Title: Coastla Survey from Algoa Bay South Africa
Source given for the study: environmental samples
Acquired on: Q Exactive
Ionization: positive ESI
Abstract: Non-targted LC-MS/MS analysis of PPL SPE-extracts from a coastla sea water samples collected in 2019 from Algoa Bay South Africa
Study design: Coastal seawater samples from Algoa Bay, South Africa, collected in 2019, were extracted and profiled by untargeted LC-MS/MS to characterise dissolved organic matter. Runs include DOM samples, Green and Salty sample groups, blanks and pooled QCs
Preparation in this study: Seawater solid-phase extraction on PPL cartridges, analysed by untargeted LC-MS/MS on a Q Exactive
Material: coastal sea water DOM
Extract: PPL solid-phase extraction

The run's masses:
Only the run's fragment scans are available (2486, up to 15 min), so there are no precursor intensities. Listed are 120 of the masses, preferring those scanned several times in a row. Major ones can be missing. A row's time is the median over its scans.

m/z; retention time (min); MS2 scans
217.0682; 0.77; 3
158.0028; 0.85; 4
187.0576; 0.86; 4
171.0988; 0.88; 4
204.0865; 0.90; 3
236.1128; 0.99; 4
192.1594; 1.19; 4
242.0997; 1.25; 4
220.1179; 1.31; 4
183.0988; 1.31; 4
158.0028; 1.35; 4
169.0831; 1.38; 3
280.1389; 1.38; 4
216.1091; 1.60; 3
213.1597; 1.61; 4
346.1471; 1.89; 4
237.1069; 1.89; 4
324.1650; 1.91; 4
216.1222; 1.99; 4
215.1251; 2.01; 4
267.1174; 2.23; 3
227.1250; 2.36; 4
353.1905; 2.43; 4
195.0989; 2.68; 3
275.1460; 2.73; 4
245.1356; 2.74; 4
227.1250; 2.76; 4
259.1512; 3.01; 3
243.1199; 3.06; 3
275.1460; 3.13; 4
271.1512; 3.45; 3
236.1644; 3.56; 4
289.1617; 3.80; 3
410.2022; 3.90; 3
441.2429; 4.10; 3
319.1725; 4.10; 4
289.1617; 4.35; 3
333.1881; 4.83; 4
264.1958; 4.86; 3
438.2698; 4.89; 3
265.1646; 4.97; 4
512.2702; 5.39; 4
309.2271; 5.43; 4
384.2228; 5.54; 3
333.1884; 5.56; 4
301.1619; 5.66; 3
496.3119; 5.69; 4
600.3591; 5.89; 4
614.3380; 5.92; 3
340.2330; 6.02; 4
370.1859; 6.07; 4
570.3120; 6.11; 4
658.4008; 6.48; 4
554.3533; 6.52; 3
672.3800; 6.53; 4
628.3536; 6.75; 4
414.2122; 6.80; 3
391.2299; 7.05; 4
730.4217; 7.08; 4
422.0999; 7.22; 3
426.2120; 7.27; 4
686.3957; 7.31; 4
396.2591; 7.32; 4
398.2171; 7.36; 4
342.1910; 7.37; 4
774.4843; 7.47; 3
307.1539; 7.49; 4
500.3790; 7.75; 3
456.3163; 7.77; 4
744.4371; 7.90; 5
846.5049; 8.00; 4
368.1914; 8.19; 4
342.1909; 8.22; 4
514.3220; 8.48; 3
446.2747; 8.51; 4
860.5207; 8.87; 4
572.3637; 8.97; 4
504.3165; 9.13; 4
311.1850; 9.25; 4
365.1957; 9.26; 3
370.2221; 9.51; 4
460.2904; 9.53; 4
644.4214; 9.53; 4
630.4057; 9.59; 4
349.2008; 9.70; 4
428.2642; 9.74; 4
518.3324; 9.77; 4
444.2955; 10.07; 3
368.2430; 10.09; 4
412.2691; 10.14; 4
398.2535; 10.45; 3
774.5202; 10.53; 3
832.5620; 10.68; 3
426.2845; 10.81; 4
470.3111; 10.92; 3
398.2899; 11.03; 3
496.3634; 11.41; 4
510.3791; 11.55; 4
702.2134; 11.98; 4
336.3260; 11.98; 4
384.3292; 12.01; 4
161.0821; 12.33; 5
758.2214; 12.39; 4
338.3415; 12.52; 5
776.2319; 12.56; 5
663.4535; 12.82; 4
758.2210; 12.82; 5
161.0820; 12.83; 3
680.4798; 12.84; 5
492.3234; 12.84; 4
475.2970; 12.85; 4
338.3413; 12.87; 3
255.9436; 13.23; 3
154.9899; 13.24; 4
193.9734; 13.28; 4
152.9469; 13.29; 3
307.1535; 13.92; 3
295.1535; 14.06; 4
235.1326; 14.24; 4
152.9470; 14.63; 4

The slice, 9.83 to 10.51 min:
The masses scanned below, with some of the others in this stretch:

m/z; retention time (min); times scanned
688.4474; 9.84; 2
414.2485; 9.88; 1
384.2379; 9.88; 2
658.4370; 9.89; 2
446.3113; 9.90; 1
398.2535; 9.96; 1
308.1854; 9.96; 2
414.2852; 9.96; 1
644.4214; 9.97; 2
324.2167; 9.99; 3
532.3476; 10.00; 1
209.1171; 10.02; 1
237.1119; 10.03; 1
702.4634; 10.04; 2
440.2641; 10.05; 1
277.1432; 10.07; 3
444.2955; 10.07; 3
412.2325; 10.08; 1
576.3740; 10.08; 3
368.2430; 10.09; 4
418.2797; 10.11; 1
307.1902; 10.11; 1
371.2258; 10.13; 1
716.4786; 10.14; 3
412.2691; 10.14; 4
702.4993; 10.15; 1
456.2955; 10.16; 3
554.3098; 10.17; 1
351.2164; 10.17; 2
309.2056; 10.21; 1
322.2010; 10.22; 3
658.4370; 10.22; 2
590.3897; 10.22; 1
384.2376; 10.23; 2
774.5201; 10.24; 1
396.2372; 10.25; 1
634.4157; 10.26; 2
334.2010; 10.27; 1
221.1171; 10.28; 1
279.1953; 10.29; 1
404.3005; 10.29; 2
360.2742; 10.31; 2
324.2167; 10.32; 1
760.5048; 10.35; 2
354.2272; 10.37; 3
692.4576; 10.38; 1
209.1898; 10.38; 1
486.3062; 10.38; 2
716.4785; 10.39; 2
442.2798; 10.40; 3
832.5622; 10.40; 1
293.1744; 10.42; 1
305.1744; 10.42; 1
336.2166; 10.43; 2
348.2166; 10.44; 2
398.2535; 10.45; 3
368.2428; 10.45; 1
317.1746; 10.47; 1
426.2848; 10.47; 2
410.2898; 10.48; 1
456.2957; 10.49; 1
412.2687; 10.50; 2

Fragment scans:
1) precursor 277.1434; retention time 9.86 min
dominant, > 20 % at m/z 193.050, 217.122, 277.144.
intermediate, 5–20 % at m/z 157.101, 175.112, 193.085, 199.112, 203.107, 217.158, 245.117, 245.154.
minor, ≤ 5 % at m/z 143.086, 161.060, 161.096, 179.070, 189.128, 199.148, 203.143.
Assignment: Composition C16H21O4+; not identified further. Estimated probability 0.99.
Fragment ions:
143.086: C11H11+ loss of C5H10O4
157.101: C12H13+ loss of C4H8O4
161.060: C10H9O2+ loss of C6H12O2
161.096: C11H13O+ loss of C5H8O3
175.112: C12H15O+ loss of C4H6O3
179.070: C10H11O3+ loss of C6H10O
189.128: C13H17O+ loss of C3H4O3
193.050: C10H9O4+ loss of C6H12
193.085: C11H13O3+ loss of C5H8O
199.112: C14H15O+ loss of C2H6O3
199.148: C15H19+ loss of CH2O4
203.107: C13H15O2+ loss of C3H6O2
203.143: C14H19O+ loss of C2H2O3
217.122: C14H17O2+ loss of C2H4O2
245.117: C15H17O3+ loss of CH4O
277.144: C16H21O4+ (precursor)

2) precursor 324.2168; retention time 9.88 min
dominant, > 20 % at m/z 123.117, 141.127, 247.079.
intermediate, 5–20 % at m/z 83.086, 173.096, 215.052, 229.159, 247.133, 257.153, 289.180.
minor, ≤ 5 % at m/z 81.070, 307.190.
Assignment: Composition C18H30NO4+; not identified further. Estimated probability 1.00. Class: Benzene and substituted derivatives.
Fragment ions:
81.070: C6H9+
83.086: C6H11+
123.117: C9H15+
141.127: C9H17O+ loss of C9H13NO3
173.096: C12H13O+
229.159: C16H21O+
247.133: C15H19O3+
257.153: C17H21O2+
289.180: C18H25O3+ loss of H2O + NH3

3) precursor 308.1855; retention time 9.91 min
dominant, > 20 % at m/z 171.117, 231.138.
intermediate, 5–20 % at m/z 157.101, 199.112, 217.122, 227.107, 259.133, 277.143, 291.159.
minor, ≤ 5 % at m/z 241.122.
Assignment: Composition C17H26NO4+; not identified further. Estimated probability 1.00.
Fragment ions:
157.101: C12H13+ loss of C5H13NO4
171.117: C13H15+ loss of C4H11NO4
199.112: C14H15O+
217.122: C14H17O2+ loss of C3H9NO2
227.107: C15H15O2+
231.138: C15H19O2+ loss of C2H7NO2
241.122: C16H17O2+
259.133: C16H19O3+
277.143: C16H21O4+ loss of CH5N
291.159: C17H23O4+ loss of NH3

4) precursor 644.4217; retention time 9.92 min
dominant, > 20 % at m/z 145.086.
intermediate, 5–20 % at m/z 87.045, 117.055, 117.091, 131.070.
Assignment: Likely formula C30H58O13 ([M+NH4]+, ion C30H62NO13+). Estimated probability 0.95.
Fragment ions:
87.045: C4H7O2+
117.055: C5H9O3+
117.091: C6H13O2+
131.070: C6H11O3+
145.086: C7H13O3+

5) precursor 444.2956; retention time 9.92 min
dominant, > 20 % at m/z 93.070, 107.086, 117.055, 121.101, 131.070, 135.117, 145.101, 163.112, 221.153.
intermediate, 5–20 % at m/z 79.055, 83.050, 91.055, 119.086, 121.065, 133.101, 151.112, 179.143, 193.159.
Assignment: Likely formula C23H38O7 ([M+NH4]+, ion C23H42NO7+). Estimated probability 0.97.
Fragment ions:
79.055: C6H7+
83.050: C5H7O+
91.055: C7H7+
93.070: C7H9+
107.086: C8H11+
117.055: C5H9O3+
119.086: C9H11+
121.065: C8H9O+
121.101: C9H13+
131.070: C6H11O3+
133.101: C10H13+
135.117: C10H15+
145.101: C11H13+
151.112: C10H15O+
163.112: C11H15O+
179.143: C12H19O+
193.159: C13H21O+
221.153: C14H21O2+

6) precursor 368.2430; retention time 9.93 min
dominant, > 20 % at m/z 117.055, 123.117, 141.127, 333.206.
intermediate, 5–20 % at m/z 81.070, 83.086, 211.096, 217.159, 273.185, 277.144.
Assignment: Composition C20H34NO5+; not identified further. Estimated probability 1.00.
Fragment ions:
81.070: C6H9+
83.086: C6H11+
117.055: C5H9O3+
123.117: C9H15+
141.127: C9H17O+
211.096: C11H15O4+ loss of C9H19NO
217.159: C15H21O+ loss of C5H13NO4
273.185: C18H25O2+
333.206: C20H29O4+ loss of H2O + NH3

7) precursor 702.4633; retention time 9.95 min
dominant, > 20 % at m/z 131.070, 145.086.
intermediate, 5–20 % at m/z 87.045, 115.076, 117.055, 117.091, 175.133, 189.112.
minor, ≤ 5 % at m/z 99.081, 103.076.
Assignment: Likely formula C33H64O14 ([M+NH4]+, ion C33H68NO14+). Estimated probability 0.90.
Fragment ions:
87.045: C4H7O2+
99.081: C6H11O+
103.076: C5H11O2+
115.076: C6H11O2+
117.055: C5H9O3+
117.091: C6H13O2+
131.070: C6H11O3+
145.086: C7H13O3+
175.133: C9H19O3+
189.112: C9H17O4+

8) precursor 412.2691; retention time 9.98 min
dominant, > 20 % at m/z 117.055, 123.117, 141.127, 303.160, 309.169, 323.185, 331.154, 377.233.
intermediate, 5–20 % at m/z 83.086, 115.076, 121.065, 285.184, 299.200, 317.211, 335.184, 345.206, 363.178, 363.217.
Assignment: Likely formula C22H34O6 ([M+NH4]+, ion C22H38NO6+). Estimated probability 0.98.
Fragment ions:
83.086: C6H11+
115.076: C6H11O2+
117.055: C5H9O3+
121.065: C8H9O+
123.117: C9H15+
141.127: C9H17O+
285.184: C19H25O2+
309.169: C17H25O5+ loss of C5H13NO
317.211: C20H29O3+
323.185: C18H27O5+ loss of C4H11NO
345.206: C21H29O4+
363.217: C21H31O5+
377.233: C22H33O5+ loss of H2O + NH3

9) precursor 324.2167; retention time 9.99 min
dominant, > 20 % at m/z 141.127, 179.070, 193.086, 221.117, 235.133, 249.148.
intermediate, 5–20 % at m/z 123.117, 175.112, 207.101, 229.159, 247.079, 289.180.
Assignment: Composition C18H30NO4+; not identified further. Estimated probability 1.00. Class: Benzene and substituted derivatives.
Fragment ions:
123.117: C9H15+
141.127: C9H17O+ loss of C9H13NO3
175.112: C12H15O+ loss of C6H15NO3
179.070: C10H11O3+ loss of C8H19NO
193.086: C11H13O3+ loss of C7H17NO
207.101: C12H15O3+ loss of C6H15NO
221.117: C13H17O3+ loss of C5H13NO
229.159: C16H21O+
235.133: C14H19O3+ loss of C4H11NO
249.148: C15H21O3+ loss of C3H9NO
289.180: C18H25O3+ loss of H2O + NH3

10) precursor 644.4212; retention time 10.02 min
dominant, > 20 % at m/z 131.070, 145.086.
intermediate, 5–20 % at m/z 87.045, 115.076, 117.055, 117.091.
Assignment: Likely formula C30H58O13 ([M+NH4]+, ion C30H62NO13+). Estimated probability 0.95.
Fragment ions:
87.045: C4H7O2+
115.076: C6H11O2+
117.055: C5H9O3+
117.091: C6H13O2+
131.070: C6H11O3+
145.086: C7H13O3+

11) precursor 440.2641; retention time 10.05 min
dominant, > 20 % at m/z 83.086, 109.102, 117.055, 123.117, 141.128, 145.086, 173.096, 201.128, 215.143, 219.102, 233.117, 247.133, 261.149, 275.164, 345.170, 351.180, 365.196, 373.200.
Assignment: Ion formula probably C23H38NO7+. Estimated probability 0.84.
Fragment ions:
83.086: C6H11+
109.102: C8H13+
117.055: C5H9O3+
123.117: C9H15+
141.128: C9H17O+
145.086: C7H13O3+
173.096: C12H13O+
201.128: C14H17O+
215.143: C15H19O+
219.102: C13H15O3+
233.117: C14H17O3+
247.133: C15H19O3+ loss of C8H19NO4
261.149: C16H21O3+ loss of C7H17NO4
275.164: C17H23O3+ loss of C6H15NO4
345.170: C20H25O5+
351.180: C19H27O6+ loss of C4H11NO
365.196: C20H29O6+ loss of C3H9NO

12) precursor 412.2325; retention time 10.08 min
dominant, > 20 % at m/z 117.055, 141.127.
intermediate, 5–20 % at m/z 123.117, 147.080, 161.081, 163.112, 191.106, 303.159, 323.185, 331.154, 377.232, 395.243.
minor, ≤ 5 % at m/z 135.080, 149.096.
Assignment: Ion formula probably C21H34NO7+. Estimated probability 0.57.
Fragment ions:
117.055: C5H9O3+
123.117: C9H15+
135.080: C9H11O+
141.127: C9H17O+
147.080: C10H11O+
149.096: C10H13O+
161.081: C7H13O4+
163.112: C11H15O+
191.106: C12H15O2+
303.159: C18H23O4+
323.185: C18H27O5+ loss of C3H7NO2
331.154: C19H23O5+

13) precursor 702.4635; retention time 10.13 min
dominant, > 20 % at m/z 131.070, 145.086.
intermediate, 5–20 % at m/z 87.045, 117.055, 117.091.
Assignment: Likely formula C33H64O14 ([M+NH4]+, ion C33H68NO14+). Estimated probability 0.92.
Fragment ions:
87.045: C4H7O2+
117.055: C5H9O3+
117.091: C6H13O2+
131.070: C6H11O3+
145.086: C7H13O3+

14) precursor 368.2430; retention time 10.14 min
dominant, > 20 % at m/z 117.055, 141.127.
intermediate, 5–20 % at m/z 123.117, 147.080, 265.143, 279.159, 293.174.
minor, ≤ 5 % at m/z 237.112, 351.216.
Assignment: Likely formula C20H30O5 ([M+NH4]+, ion C20H34NO5+). Estimated probability 0.99.
Fragment ions:
117.055: C5H9O3+
123.117: C9H15+
141.127: C9H17O+
147.080: C10H11O+
237.112: C13H17O4+ loss of C7H17NO
265.143: C15H21O4+ loss of C5H13NO
279.159: C16H23O4+ loss of C4H11NO
293.174: C17H25O4+ loss of C3H9NO
351.216: C20H31O5+ loss of NH3

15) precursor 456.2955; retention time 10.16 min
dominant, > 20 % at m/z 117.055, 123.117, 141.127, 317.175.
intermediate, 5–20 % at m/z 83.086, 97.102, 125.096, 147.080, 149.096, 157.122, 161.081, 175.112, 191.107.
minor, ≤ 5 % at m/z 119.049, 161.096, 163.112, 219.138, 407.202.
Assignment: Likely formula C24H38O7 ([M+NH4]+, ion C24H42NO7+). Estimated probability 0.98.
Fragment ions:
83.086: C6H11+
97.102: C7H13+
117.055: C5H9O3+
119.049: C8H7O+
123.117: C9H15+
125.096: C8H13O+
141.127: C9H17O+
147.080: C10H11O+
149.096: C10H13O+
157.122: C9H17O2+
161.081: C7H13O4+
161.096: C11H13O+
163.112: C11H15O+
175.112: C12H15O+
191.107: C12H15O2+
219.138: C14H19O2+

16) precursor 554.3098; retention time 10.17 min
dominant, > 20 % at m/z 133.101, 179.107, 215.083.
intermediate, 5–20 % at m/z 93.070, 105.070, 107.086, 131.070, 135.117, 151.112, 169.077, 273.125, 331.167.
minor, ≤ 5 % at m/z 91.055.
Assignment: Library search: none. No formula scored well. Fragments with one fitting formula: 151.112 C10H15O+, 135.117 C10H15+, 133.101 C10H13+, 131.070 C6H11O3+, 107.086 C8H11+, 105.070 C8H9+, 93.070 C7H9+.

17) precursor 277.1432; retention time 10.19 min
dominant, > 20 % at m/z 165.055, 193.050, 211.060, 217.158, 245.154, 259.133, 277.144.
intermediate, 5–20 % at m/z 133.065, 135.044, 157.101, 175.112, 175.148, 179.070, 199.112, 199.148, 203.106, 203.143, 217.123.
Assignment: Composition C16H21O4+; not identified further. Estimated probability 1.00.
Fragment ions:
133.065: C9H9O+ loss of C7H12O3
135.044: C8H7O2+ loss of C8H14O2
157.101: C12H13+ loss of C4H8O4
165.055: C9H9O3+ loss of C7H12O
175.112: C12H15O+ loss of C4H6O3
175.148: C13H19+ loss of C3H2O4
179.070: C10H11O3+ loss of C6H10O
193.050: C10H9O4+ loss of C6H12
199.112: C14H15O+ loss of C2H6O3
199.148: C15H19+ loss of CH2O4
203.106: C13H15O2+ loss of C3H6O2
203.143: C14H19O+ loss of C2H2O3
217.123: C14H17O2+ loss of C2H4O2
259.133: C16H19O3+ loss of H2O
277.144: C16H21O4+ (precursor)

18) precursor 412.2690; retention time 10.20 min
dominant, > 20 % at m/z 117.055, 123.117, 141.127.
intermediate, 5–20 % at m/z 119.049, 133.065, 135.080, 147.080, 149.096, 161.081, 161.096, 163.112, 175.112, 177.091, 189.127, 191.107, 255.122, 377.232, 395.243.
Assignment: Composition C22H38NO6+; not identified further. Estimated probability 1.00.
Fragment ions:
117.055: C5H9O3+
119.049: C8H7O+
123.117: C9H15+
133.065: C9H9O+
135.080: C9H11O+
141.127: C9H17O+
147.080: C10H11O+
149.096: C10H13O+
161.081: C7H13O4+
161.096: C11H13O+
163.112: C11H15O+
175.112: C12H15O+
177.091: C11H13O2+
189.127: C13H17O+
191.107: C12H15O2+
255.122: C13H19O5+ loss of C9H19NO
377.232: C22H33O5+ loss of H2O + NH3
395.243: C22H35O6+ loss of NH3

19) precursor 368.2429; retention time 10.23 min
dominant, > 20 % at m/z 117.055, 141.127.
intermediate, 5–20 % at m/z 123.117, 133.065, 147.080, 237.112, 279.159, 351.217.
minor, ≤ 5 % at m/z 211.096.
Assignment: Likely formula C20H30O5 ([M+NH4]+, ion C20H34NO5+). Estimated probability 0.99.
Fragment ions:
117.055: C5H9O3+
123.117: C9H15+
133.065: C9H9O+
141.127: C9H17O+
147.080: C10H11O+
211.096: C11H15O4+ loss of C9H19NO
237.112: C13H17O4+ loss of C7H17NO
279.159: C16H23O4+ loss of C4H11NO
351.217: C20H31O5+ loss of NH3

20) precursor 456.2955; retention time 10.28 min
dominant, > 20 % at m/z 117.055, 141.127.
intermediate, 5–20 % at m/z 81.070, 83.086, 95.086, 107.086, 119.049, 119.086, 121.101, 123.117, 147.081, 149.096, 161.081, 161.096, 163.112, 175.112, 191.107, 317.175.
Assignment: Likely formula C24H38O7 ([M+NH4]+, ion C24H42NO7+). Estimated probability 0.97.
Fragment ions:
81.070: C6H9+
83.086: C6H11+
95.086: C7H11+
107.086: C8H11+
117.055: C5H9O3+
119.049: C8H7O+
119.086: C9H11+
121.101: C9H13+
123.117: C9H15+
141.127: C9H17O+
147.081: C10H11O+
149.096: C10H13O+
161.081: C7H13O4+
161.096: C11H13O+
163.112: C11H15O+
175.112: C12H15O+
191.107: C12H15O2+

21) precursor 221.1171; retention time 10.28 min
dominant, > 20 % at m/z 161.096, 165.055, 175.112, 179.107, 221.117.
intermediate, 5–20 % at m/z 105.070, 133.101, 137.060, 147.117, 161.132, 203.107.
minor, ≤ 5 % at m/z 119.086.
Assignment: Composition C13H17O3+; not identified further. Estimated probability 1.00.
Fragment ions:
105.070: C8H9+ loss of C5H8O3
119.086: C9H11+ loss of C4H6O3
133.101: C10H13+ loss of C3H4O3
137.060: C8H9O2+ loss of C5H8O
147.117: C11H15+ loss of C2H2O3
161.096: C11H13O+ loss of C2H4O2
165.055: C9H9O3+ loss of C4H8
175.112: C12H15O+ loss of CH2O2
179.107: C11H15O2+ loss of C2H2O
203.107: C13H15O2+ loss of H2O
221.117: C13H17O3+ (precursor)

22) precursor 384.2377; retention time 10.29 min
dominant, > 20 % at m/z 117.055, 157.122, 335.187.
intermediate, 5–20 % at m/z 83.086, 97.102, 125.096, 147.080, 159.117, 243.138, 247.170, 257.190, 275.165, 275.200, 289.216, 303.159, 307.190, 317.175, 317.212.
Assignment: Likely formula C20H30O6 ([M+NH4]+, ion C20H34NO6+). Estimated probability 0.94.
Fragment ions:
83.086: C6H11+
97.102: C7H13+
117.055: C5H9O3+
125.096: C8H13O+
147.080: C10H11O+
157.122: C9H17O2+
159.117: C12H15+
247.170: C16H23O2+ loss of C4H11NO4
257.190: C18H25O+
275.165: C17H23O3+
275.200: C18H27O2+ loss of C2H7NO4
289.216: C19H29O2+ loss of CH5NO4
303.159: C18H23O4+
317.175: C19H25O4+

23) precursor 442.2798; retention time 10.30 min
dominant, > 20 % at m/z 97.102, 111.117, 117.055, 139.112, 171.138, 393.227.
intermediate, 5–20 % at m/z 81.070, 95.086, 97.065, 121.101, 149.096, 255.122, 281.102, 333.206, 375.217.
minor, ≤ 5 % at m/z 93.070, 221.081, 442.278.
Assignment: Likely formula C23H36O7 ([M+NH4]+, ion C23H40NO7+). Estimated probability 0.98.
Fragment ions:
81.070: C6H9+
93.070: C7H9+
95.086: C7H11+
97.065: C6H9O+
97.102: C7H13+
111.117: C8H15+
117.055: C5H9O3+
121.101: C9H13+
139.112: C9H15O+
149.096: C10H13O+
171.138: C10H19O2+
221.081: C12H13O4+
333.206: C20H29O4+
375.217: C22H31O5+
393.227: C22H33O6+
442.278: C23H40NO7+ (precursor)

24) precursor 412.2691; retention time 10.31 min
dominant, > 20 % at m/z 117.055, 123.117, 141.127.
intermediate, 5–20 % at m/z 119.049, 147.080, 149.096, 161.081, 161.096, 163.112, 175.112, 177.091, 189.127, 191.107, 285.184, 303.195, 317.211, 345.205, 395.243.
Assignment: Likely formula C22H34O6 ([M+NH4]+, ion C22H38NO6+). Estimated probability 0.98.
Fragment ions:
117.055: C5H9O3+
119.049: C8H7O+
123.117: C9H15+
141.127: C9H17O+
147.080: C10H11O+
149.096: C10H13O+
161.081: C7H13O4+
161.096: C11H13O+
163.112: C11H15O+
175.112: C12H15O+
177.091: C11H13O2+
189.127: C13H17O+
191.107: C12H15O2+
285.184: C19H25O2+
303.195: C19H27O3+
317.211: C20H29O3+
395.243: C22H35O6+ loss of NH3

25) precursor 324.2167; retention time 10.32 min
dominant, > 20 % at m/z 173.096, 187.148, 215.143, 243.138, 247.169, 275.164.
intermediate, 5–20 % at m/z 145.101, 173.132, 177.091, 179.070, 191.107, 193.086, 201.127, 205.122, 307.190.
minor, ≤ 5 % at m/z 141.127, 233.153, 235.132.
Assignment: Composition C18H30NO4+; not identified further. Estimated probability 1.00.
Fragment ions:
141.127: C9H17O+ loss of C9H13NO3
145.101: C11H13+ loss of C7H17NO4
173.096: C12H13O+
173.132: C13H17+ loss of C5H13NO4
177.091: C11H13O2+ loss of C7H17NO2
179.070: C10H11O3+ loss of C8H19NO
187.148: C14H19+ loss of C4H11NO4
191.107: C12H15O2+ loss of C6H15NO2
193.086: C11H13O3+ loss of C7H17NO
205.122: C13H17O2+ loss of C5H13NO2
215.143: C15H19O+
233.153: C15H21O2+ loss of C3H9NO2
235.132: C14H19O3+ loss of C4H11NO
243.138: C16H19O2+
247.169: C16H23O2+ loss of C2H7NO2
275.164: C17H23O3+
307.190: C18H27O4+ loss of NH3

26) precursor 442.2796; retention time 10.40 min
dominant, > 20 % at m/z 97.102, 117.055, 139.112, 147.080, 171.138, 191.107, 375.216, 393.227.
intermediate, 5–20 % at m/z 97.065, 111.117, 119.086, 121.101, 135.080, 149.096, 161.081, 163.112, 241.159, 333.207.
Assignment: Composition C23H40NO7+; not identified further. Estimated probability 0.99.
Fragment ions:
97.065: C6H9O+
97.102: C7H13+
111.117: C8H15+
117.055: C5H9O3+
119.086: C9H11+
121.101: C9H13+
135.080: C9H11O+
139.112: C9H15O+
147.080: C10H11O+
149.096: C10H13O+
161.081: C7H13O4+
163.112: C11H15O+
171.138: C10H19O2+
191.107: C12H15O2+
241.159: C17H21O+
333.207: C20H29O4+
375.216: C22H31O5+
393.227: C22H33O6+

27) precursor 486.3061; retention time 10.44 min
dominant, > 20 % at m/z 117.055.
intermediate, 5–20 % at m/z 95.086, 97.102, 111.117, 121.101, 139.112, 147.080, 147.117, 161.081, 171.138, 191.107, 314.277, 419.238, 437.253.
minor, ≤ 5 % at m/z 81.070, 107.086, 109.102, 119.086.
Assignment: Likely formula C25H40O8 ([M+NH4]+, ion C25H44NO8+). Estimated probability 0.95.
Fragment ions:
81.070: C6H9+
95.086: C7H11+
97.102: C7H13+
107.086: C8H11+
109.102: C8H13+
111.117: C8H15+
117.055: C5H9O3+
119.086: C9H11+
121.101: C9H13+
139.112: C9H15O+
147.080: C10H11O+
147.117: C11H15+
161.081: C7H13O4+
171.138: C10H19O2+
191.107: C12H15O2+
437.253: C24H37O7+

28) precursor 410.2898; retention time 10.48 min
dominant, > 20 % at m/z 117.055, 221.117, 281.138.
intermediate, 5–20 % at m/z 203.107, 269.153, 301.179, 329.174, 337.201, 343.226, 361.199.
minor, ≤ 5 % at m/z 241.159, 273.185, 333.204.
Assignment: Likely formula C23H36O5 ([M+NH4]+, ion C23H40NO5+). Estimated probability 0.95.
Fragment ions:
117.055: C5H9O3+
203.107: C13H15O2+
221.117: C13H17O3+ loss of C10H23NO2
281.138: C15H21O5+ loss of C8H19N
337.201: C19H29O5+ loss of C4H11N

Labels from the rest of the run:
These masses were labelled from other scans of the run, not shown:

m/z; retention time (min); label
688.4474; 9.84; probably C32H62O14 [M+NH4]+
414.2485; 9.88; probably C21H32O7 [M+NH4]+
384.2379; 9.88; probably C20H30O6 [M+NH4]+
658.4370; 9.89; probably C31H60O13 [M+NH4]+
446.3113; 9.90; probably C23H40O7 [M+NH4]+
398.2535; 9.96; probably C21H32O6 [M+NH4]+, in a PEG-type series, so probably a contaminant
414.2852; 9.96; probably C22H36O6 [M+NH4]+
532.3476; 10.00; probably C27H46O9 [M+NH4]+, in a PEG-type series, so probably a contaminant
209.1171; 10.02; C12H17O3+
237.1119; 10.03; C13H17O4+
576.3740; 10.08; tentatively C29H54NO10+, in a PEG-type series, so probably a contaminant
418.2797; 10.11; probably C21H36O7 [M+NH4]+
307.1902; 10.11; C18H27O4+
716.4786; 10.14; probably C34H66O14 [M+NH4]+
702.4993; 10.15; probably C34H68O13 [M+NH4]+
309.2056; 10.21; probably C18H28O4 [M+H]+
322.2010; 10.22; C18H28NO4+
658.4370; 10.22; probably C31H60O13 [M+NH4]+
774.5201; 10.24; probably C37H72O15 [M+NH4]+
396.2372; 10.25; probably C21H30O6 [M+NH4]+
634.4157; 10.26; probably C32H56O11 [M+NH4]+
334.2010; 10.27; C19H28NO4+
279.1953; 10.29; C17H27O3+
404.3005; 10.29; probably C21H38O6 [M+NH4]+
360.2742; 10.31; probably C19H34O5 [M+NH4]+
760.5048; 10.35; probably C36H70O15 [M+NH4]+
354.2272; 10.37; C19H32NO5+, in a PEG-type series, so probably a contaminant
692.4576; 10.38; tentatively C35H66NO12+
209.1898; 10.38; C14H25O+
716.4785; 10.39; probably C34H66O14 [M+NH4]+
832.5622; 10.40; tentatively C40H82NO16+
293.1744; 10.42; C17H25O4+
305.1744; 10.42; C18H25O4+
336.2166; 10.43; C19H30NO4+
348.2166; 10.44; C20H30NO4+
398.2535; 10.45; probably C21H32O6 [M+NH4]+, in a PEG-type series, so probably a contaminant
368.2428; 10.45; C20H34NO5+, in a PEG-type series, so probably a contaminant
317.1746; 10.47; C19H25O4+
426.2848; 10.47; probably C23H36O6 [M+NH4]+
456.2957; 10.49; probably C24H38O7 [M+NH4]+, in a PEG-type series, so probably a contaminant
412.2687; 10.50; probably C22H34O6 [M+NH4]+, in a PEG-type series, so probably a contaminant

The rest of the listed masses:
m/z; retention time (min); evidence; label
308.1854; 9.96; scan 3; C17H26NO4+
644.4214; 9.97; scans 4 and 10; probably C30H58O13 [M+NH4]+
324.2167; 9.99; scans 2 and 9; C18H30NO4+, in a PEG-type series, so probably a contaminant
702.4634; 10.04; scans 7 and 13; probably C33H64O14 [M+NH4]+
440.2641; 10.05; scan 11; tentatively C23H38NO7+
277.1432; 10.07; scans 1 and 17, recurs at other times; C16H21O4+ (perhaps background, or a peak's tail)
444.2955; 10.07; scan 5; probably C23H38O7 [M+NH4]+, in a PEG-type series, so probably a contaminant
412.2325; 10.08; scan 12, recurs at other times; tentatively C21H34NO7+ (perhaps background, or a peak's tail)
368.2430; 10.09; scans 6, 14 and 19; probably C20H30O5 [M+NH4]+, in a PEG-type series, so probably a contaminant
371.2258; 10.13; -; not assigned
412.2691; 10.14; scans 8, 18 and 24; probably C22H34O6 [M+NH4]+, in a PEG-type series, so probably a contaminant
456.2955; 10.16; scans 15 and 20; probably C24H38O7 [M+NH4]+, in a PEG-type series, so probably a contaminant
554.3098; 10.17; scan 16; not assigned
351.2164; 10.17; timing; probably [M+H]+ of the molecule that gives 368.2430 (C20H30O5), in a PEG-type series, so probably a contaminant
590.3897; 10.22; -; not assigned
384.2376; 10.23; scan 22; probably C20H30O6 [M+NH4]+
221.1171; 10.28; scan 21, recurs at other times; C13H17O3+ (perhaps background, or a peak's tail)
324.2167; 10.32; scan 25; C18H30NO4+, in a PEG-type series, so probably a contaminant
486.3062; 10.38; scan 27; probably C25H40O8 [M+NH4]+, in a PEG-type series, so probably a contaminant
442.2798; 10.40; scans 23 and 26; probably C23H36O7 [M+NH4]+, in a PEG-type series, so probably a contaminant
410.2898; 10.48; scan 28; probably C23H36O5 [M+NH4]+

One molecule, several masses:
- At 10.09 min, 2 masses probably come from one molecule, C20H30O5, in a PEG-type series, so probably a contaminant: 368.2430 [M+NH4]+ and 351.2164 [M+H]+.